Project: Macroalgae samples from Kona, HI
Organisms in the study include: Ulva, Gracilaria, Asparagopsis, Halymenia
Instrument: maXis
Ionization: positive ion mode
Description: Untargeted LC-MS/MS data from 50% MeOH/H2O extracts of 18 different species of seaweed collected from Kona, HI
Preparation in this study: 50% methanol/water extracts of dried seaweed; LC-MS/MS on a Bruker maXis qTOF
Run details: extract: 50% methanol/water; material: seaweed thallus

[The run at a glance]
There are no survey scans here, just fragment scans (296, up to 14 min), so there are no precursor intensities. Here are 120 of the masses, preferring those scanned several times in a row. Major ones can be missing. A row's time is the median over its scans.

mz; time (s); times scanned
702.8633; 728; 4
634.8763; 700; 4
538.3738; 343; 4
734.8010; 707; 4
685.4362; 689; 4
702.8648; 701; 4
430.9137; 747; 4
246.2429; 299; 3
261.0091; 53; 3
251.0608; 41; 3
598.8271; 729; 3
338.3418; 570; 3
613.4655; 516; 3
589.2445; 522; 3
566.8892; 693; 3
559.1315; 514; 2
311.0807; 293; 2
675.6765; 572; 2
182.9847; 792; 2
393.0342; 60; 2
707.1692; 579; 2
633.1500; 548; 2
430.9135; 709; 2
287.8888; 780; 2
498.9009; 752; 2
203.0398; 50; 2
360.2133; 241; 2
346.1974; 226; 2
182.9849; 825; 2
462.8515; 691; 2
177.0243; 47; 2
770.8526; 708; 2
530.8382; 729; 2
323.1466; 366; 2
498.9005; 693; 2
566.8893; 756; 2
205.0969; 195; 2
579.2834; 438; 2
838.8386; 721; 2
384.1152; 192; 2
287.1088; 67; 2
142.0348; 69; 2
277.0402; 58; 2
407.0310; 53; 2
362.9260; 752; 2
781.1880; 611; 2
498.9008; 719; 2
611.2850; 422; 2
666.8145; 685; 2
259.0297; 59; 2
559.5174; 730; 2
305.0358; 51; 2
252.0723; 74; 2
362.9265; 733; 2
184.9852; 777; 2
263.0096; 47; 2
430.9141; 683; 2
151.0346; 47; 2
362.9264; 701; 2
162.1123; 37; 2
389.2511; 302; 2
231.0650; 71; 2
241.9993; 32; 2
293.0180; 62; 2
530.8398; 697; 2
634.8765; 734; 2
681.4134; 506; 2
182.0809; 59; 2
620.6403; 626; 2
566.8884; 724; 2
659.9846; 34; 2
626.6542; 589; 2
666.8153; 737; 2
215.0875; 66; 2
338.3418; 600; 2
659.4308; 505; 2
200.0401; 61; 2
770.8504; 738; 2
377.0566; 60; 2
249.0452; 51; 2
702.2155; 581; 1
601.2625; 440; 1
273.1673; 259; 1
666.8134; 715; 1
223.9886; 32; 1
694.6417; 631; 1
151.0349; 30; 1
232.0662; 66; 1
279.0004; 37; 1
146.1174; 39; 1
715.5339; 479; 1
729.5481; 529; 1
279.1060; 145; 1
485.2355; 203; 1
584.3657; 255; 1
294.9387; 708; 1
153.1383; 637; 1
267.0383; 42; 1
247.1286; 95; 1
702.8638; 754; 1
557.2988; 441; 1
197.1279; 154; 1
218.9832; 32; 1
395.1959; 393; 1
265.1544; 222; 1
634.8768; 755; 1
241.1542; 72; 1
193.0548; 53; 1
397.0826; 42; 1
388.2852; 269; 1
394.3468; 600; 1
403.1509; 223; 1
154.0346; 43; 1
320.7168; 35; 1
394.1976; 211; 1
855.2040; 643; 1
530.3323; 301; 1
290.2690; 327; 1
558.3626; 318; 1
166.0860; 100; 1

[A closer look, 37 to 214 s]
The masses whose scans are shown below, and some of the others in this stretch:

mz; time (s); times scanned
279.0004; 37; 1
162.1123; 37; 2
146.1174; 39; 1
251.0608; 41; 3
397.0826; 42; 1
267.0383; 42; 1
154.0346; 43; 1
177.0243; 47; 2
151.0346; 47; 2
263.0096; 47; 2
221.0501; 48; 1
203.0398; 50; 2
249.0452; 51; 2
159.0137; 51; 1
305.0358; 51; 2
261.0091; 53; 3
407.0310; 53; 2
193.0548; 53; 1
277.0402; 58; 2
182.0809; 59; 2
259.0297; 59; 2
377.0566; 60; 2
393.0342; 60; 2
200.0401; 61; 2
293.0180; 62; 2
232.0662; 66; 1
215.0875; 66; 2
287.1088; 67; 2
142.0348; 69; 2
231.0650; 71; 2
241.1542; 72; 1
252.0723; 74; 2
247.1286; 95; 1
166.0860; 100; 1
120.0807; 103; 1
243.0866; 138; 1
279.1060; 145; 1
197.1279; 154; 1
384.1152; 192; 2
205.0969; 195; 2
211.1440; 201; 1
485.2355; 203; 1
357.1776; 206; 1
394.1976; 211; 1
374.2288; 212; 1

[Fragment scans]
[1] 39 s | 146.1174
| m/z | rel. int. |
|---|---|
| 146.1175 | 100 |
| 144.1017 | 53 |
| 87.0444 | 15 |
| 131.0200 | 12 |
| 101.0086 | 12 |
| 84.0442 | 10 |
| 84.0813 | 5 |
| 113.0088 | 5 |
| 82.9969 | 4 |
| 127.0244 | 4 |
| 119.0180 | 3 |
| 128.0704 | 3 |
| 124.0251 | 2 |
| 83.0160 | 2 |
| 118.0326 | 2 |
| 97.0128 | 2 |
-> Best ion formula, uncertain: C7H16NO2+. This spectrum alone may not be enough to confirm it.

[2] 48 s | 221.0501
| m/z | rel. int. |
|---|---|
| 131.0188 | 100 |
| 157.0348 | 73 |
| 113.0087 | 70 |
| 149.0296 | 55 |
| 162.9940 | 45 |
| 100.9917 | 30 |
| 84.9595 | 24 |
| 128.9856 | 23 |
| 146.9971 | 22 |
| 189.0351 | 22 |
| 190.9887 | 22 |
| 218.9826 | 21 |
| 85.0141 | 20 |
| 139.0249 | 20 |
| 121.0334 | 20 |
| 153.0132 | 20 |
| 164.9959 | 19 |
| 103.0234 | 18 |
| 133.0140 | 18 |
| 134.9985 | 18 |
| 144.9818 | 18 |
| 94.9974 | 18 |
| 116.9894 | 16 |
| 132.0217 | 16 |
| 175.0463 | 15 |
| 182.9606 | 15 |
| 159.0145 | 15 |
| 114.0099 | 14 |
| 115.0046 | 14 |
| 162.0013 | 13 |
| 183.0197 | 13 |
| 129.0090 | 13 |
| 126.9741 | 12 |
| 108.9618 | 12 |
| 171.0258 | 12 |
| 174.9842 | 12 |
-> Mass differences fit CH2O2 + H2O to 157.0348. Formula: undetermined. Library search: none.

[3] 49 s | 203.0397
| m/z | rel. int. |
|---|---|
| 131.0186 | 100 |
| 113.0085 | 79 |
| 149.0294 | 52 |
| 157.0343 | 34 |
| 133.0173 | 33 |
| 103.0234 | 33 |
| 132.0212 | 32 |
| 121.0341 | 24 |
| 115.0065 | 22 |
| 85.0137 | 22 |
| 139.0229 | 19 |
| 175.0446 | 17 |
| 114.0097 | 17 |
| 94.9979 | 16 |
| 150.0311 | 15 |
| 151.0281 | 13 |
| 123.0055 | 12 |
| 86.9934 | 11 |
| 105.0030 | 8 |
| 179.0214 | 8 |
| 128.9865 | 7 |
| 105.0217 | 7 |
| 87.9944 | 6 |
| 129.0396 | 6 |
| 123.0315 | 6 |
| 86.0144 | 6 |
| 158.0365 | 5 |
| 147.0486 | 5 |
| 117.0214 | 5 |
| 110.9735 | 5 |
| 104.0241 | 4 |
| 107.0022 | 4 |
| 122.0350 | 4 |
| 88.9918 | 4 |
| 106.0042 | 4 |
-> Mass differences fit CO to 175.0446, CH2O2 to 157.0343, CH2O2 + H2O to 139.0229. Formula: undetermined. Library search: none.

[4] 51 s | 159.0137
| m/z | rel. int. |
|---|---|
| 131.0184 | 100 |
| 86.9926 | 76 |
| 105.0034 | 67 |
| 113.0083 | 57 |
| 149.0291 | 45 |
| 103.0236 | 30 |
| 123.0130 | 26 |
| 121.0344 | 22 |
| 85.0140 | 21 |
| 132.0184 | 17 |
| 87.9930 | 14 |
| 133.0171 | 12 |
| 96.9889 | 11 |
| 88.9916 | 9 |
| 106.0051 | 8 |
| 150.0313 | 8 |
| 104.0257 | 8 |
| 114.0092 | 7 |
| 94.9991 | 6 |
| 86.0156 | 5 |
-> Mass differences fit CO to 131.0184, CH2O2 to 113.0083, C2H2O3 to 85.0140. Formula: undetermined. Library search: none.

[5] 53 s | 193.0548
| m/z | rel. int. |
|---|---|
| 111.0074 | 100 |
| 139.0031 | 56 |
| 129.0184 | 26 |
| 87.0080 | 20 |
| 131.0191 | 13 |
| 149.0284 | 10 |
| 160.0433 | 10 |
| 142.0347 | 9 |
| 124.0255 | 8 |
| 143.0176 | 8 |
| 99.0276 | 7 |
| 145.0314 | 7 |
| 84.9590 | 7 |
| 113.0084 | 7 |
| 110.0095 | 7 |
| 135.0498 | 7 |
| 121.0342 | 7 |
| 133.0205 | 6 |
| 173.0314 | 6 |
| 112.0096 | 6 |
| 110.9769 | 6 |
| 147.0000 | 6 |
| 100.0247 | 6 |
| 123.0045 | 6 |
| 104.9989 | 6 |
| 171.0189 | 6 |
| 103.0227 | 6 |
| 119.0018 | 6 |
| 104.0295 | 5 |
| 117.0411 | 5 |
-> By mass alone: 87.0080 C3H3O3+. Formula: undetermined. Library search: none.

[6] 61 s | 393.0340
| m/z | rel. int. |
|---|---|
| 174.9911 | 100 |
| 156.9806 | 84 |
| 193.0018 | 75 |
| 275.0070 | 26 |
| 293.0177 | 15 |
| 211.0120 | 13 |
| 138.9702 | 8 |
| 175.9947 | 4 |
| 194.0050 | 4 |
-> Ranked ion formulas (unconfirmed): C10H19O12P2+, score 0.67. If right, neutral C10H18O12P2, [M+H]+. If C10H19O12P2+: assigned ions: 293.0177 C6H15O9P2+, 275.0070 C6H13O8P2+, 211.0120 C2H13O7P2+, 193.0018 C2H11O6P2+, 174.9911 C2H9O5P2+, 156.9806 C2H7O4P2+, 138.9702 C2H5O3P2+. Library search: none.

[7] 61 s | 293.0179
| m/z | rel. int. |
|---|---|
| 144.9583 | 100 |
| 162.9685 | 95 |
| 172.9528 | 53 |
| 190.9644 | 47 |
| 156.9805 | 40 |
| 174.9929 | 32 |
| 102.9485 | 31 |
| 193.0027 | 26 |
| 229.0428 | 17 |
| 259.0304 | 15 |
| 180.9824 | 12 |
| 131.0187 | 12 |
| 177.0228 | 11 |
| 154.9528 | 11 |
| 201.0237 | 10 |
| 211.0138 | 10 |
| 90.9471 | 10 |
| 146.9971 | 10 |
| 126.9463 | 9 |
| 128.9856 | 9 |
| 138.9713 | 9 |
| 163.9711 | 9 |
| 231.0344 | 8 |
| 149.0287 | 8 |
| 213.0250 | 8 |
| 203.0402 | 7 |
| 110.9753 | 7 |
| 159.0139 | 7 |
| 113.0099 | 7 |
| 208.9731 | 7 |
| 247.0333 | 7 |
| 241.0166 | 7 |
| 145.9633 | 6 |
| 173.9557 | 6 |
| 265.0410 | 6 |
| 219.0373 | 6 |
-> Reads as inorganic or metal-containing ion.

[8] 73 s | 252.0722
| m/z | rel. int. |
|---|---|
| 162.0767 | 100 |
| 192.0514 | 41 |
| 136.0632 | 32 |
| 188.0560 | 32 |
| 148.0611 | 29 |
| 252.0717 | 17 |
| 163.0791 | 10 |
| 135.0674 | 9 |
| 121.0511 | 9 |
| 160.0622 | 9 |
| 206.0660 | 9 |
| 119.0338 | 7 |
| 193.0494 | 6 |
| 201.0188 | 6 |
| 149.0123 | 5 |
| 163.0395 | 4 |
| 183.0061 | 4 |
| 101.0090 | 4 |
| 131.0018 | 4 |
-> Tentatively 2-(9H-purin-6-ylamino)butanedioic acid, O=C(O)CC(Nc1ncnc2[nH]cnc12)C(=O)O (C9H9N5O4, [M+H]+). Likely class: Carboxylic acids and derivatives.
Peak formulas, by exact mass: 252.0717 = precursor; 206.0660 = C8H8N5O2+ (CH2O2 lost); 192.0514 = C7H6N5O2+ (C2H4O2 lost); 188.0560 = C8H6N5O+ (CH2O2 + H2O lost); 162.0767 = C7H8N5+ (C2H2O4 lost); 160.0622 = C7H6N5+ (C2H4O4 lost); 136.0632 = C7H8N2O+•; 121.0511 = C5H5N4+; 119.0338 = C4H7O4+
Chance of each structure for C9H9N5O4 [M+H]+: 2-(9H-purin-6-ylamino)butanedioic acid, O=C(O)CC(Nc1ncnc2[nH]cnc12)C(=O)O: 0.69; something else: 0.31

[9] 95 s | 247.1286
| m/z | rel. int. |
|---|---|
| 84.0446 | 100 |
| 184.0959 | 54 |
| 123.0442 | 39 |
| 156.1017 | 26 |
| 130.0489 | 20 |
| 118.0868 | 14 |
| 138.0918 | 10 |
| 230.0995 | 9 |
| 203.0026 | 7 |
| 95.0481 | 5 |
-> Tentatively gamma-glutamylvaline, CC(C)C(NC(=O)CCC(N)C(=O)O)C(=O)O (C10H18N2O5, [M+H]+). Likely class: Carboxylic acids and derivatives.
Peak formulas, by exact mass: 184.0959 = C9H14NO3+ (CH5NO2 lost); 156.1017 = C8H14NO2+ (C2H5NO3 lost); 138.0918 = C8H12NO+; 130.0489 = C5H8NO3+; 123.0442 = C7H7O2+; 118.0868 = C5H12NO2+; 95.0481 = C6H7O+; 84.0446 = C4H6NO+
Chance of each structure for C10H18N2O5 [M+H]+: gamma-glutamylvaline, CC(C)C(NC(=O)CCC(N)C(=O)O)C(=O)O: 0.53; 2-amino-5-[[(1S)-1-carboxybutyl]amino]-5-oxopentanoic acid, CCCC(NC(=O)CCC(N)C(=O)O)C(=O)O: 0.04; H-glu-val-oh, CC(C)C(NC(=O)C(N)CCC(=O)O)C(=O)O: 0.03; something else: 0.40

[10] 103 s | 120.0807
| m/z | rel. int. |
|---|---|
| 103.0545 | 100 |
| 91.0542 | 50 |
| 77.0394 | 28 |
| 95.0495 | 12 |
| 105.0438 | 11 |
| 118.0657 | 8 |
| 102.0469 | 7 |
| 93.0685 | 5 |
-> The ion is C8H10N+. May be an in-source fragment.
Peak formulas, by exact mass: 103.0545 = C8H7+ (NH3 lost); 91.0542 = C7H7+ (CH3N lost); 77.0394 = C6H5+ (C2H5N lost)

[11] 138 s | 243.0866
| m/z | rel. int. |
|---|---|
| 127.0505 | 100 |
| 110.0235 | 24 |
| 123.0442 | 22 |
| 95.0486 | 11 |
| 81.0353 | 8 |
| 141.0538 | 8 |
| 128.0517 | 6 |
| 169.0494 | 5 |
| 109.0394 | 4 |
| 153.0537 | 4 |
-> Best ion formula, uncertain: C11H15O6+. This ion alone may not settle the call. Some main peaks are unassigned, so the spectrum may be mixed.

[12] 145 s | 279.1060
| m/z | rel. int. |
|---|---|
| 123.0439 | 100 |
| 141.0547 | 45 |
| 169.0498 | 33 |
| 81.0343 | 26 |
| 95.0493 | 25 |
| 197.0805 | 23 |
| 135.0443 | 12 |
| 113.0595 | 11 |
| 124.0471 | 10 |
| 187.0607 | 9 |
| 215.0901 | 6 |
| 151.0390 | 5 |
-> Ion C11H19O8+, likely [M+H]+ of C11H18O8; structure open.
Peak formulas, by exact mass: 215.0901 = C10H15O5+ (CH2O2 + H2O lost); 197.0805 = C10H13O4+; 187.0607 = C8H11O5+ (C3H8O3 lost); 169.0498 = C8H9O4+; 151.0390 = C8H7O3+; 141.0547 = C7H9O3+; 135.0443 = C8H7O2+; 123.0439 = C7H7O2+; 113.0595 = C6H9O2+; 95.0493 = C6H7O+; 81.0343 = C5H5O+

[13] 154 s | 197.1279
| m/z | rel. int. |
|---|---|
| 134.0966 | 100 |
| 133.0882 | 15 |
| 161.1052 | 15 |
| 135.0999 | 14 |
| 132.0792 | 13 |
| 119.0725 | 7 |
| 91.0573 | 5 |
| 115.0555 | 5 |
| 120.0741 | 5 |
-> Best ion formula, uncertain: C10H17N2O2+. This spectrum alone may not be enough to confirm it.
Peak formulas, by exact mass: 134.0966 = C9H12N+ (CH5NO2 lost)

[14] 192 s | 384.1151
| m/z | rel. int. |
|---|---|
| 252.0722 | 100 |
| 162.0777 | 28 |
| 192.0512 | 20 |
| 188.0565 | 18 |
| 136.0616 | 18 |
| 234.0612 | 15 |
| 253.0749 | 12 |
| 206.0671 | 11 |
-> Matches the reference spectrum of S-N6-succinyladenosine. Formula C14H17N5O8, ion [M+H]+, structure O=C(O)CC(Nc1ncnc2c1ncn2C1OC(CO)C(O)C1O)C(=O)O. Compound class: Nucleosides, nucleotides, and analogues / Purine nucleosides.
Peak formulas, by exact mass: 252.0722 = C9H10N5O4+ (*n1cnc2c(NC(CC(=O)O)C(=O)O)ncnc21); 206.0671 = C8H8N5O2+; 192.0512 = C7H6N5O2+; 188.0565 = C8H6N5O+; 162.0777 = C7H8N5+; 136.0616 = C5H6N5+ protonated adenine

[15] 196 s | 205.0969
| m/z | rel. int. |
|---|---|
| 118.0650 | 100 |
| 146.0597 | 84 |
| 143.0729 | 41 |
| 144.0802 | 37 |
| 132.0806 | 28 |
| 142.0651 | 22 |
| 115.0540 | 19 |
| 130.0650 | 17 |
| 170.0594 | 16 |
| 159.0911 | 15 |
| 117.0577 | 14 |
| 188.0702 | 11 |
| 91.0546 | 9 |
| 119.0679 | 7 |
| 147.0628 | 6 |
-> Putatively Tryptophan (C11H12N2O2, [M+H]+): NC(Cc1c[nH]c2ccccc12)C(=O)O A positional isomer or stereoisomer could give the same spectrum.
Peak formulas, by exact mass: 188.0702 = C11H10NO2+ (NH3 lost); 170.0594 = C11H8NO+ (H2O + NH3 lost); 159.0911 = C10H11N2+ tryptophan immonium; 146.0597 = C9H8NO+ (C2H5NO lost); 144.0802 = C10H10N+ (CH3NO2 lost); 143.0729 = C10H9N+•; 142.0651 = C10H8N+ (CH5NO2 lost); 132.0806 = C9H10N+ (*Cc1c[nH]c2ccccc12); 130.0650 = C9H8N+ indolylmethyl (quinolinium); 118.0650 = C8H8N+ (*c1c[nH]c2ccccc12); 117.0577 = C8H7N+•; 115.0540 = C9H7+ (C2H6N2O2 lost); 91.0546 = C7H7+

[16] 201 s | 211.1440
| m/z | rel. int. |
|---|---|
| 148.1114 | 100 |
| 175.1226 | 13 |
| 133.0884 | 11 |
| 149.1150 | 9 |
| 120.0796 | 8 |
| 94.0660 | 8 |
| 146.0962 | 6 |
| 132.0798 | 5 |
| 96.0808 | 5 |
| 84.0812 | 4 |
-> Ion C11H19N2O2+, likely [M+H]+ of C11H18N2O2; structure open.
Peak formulas, by exact mass: 175.1226 = C11H15N2+ (2 H2O lost); 148.1114 = C10H14N+ (CH5NO2 lost); 146.0962 = C10H12N+; 132.0798 = C9H10N+; 120.0796 = C8H10N+ (C3H9NO2 lost); 96.0808 = C6H10N+; 94.0660 = C6H8N+; 84.0812 = C5H10N+

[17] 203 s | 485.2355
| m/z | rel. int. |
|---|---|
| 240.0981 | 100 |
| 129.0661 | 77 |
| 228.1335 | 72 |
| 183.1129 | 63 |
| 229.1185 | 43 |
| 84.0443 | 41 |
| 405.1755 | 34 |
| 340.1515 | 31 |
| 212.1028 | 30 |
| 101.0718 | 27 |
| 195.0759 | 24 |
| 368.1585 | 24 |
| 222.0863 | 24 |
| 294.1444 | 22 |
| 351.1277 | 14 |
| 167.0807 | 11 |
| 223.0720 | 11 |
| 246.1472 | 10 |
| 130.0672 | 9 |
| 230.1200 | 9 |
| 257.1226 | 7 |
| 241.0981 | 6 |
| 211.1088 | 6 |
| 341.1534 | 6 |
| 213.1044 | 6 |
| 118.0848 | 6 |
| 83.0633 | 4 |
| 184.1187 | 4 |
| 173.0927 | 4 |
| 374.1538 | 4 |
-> Ion C20H33N6O8+, likely [M+H]+ of C20H32N6O8; structure open. Likely class: Polypeptides.
Peak formulas, by exact mass: 405.1755 = C19H25N4O6+; 294.1444 = C14H20N3O4+; 257.1226 = C9H21O8+; 246.1472 = C13H18N4O+•; 240.0981 = C10H14N3O4+; 228.1335 = C10H18N3O3+; 222.0863 = C10H12N3O3+; 212.1028 = C9H14N3O3+; 195.0759 = C9H11N2O3+; 183.1129 = C9H15N2O2+; 173.0927 = C7H13N2O3+; 167.0807 = C8H11N2O2+; 129.0661 = C5H9N2O2+; 84.0443 = C4H6NO+
Chance of each structure for C20H32N6O8 [M+H]+: CC(C)C(NC(=O)C(CCC(N)=O)NC(=O)C(CCC(N)=O)NC(=O)C1CCC(=O)N1)C(=O)O (in silico): 0.21; something else: 0.79

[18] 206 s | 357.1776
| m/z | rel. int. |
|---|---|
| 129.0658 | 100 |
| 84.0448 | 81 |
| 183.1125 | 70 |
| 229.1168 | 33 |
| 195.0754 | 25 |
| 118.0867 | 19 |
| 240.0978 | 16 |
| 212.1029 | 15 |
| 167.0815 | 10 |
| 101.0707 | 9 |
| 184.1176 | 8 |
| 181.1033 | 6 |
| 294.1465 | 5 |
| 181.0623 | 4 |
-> The ion is C15H25N4O6+.
Peak formulas, by exact mass: 240.0978 = C10H14N3O4+; 212.1029 = C9H14N3O3+; 195.0754 = C9H11N2O3+; 183.1125 = C9H15N2O2+; 167.0815 = C8H11N2O2+; 129.0658 = C5H9N2O2+; 118.0867 = C5H12NO2+; 101.0707 = C4H9N2O+; 84.0448 = C4H6NO+
Chance of each structure: CC(C)C(NC(=O)C(CCC(N)=O)NC(=O)C1CCC(=O)N1)C(=O)O as [M+H]+ (in silico): 0.05; Gln-Glu-Val, CC(C)C(NC(=O)C(CCC(=O)O)NC(=O)C(N)CCC(N)=O)C(=O)O as [M+H-H2O]+: 0.04; Glu-Gln-Val, CC(C)C(NC(=O)C(CCC(N)=O)NC(=O)C(N)CCC(=O)O)C(=O)O as [M+H-H2O]+: 0.04; something else: 0.87

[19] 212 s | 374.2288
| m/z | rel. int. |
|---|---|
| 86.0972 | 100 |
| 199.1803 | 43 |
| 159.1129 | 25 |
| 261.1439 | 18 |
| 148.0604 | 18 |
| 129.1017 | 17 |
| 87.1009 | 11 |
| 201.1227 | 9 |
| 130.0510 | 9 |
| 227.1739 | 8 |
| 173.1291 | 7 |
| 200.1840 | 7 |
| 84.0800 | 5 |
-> Ion C17H32N3O6+, likely [M+H]+ of C17H31N3O6; structure open.
Peak formulas, by exact mass: 261.1439 = C11H21N2O5+; 201.1227 = C9H17N2O3+; 199.1803 = C11H23N2O+; 173.1291 = C8H17N2O2+; 159.1129 = C7H15N2O2+; 148.0604 = C5H10NO4+; 129.1017 = C6H13N2O+; 86.0972 = C5H12N+; 84.0800 = C5H10N+
Chance of each structure for C17H31N3O6 [M+H]+: Ile-Ile-Glu, CCC(C)C(N)C(=O)NC(C(=O)NC(CCC(=O)O)C(=O)O)C(C)CC: 0.06; Leu-Leu-Glu, CC(C)CC(N)C(=O)NC(CC(C)C)C(=O)NC(CCC(=O)O)C(=O)O: 0.06; Ile-Leu-Glu, CCC(C)C(N)C(=O)NC(CC(C)C)C(=O)NC(CCC(=O)O)C(=O)O: 0.05; something else: 0.83

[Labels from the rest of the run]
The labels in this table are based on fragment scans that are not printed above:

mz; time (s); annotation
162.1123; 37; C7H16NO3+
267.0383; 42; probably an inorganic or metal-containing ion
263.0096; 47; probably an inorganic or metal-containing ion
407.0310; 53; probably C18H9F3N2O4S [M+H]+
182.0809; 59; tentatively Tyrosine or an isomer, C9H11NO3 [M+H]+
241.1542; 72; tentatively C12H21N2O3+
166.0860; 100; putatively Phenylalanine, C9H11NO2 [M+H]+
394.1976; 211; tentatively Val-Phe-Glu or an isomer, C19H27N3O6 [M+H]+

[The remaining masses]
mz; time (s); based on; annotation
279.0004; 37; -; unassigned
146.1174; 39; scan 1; tentatively C7H16NO2+
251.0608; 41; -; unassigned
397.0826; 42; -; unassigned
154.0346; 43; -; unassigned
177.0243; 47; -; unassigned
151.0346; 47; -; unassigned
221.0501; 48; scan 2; unassigned
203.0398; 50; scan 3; unassigned
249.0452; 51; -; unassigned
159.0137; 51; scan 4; unassigned
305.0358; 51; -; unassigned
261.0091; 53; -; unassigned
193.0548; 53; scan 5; unassigned
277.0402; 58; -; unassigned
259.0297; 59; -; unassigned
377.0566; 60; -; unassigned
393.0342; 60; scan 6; unassigned
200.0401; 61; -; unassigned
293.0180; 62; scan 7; probably an inorganic or metal-containing ion
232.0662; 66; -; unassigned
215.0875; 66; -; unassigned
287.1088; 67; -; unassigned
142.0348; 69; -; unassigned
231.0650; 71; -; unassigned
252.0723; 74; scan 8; tentatively 2-(9H-purin-6-ylamino)butanedioic acid, C9H9N5O4 [M+H]+
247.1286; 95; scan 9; tentatively gamma-glutamylvaline, C10H18N2O5 [M+H]+
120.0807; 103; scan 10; C8H10N+
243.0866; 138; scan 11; tentatively C11H15O6+ (the spectrum may be mixed)
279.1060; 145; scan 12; probably C11H18O8 [M+H]+
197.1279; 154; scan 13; tentatively C10H17N2O2+
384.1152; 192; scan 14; putatively S-N6-succinyladenosine, C14H17N5O8 [M+H]+
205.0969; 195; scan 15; putatively Tryptophan, C11H12N2O2 [M+H]+
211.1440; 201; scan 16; probably C11H18N2O2 [M+H]+
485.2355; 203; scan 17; probably C20H32N6O8 [M+H]+
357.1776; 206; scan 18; C15H25N4O6+
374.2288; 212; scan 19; probably C17H31N3O6 [M+H]+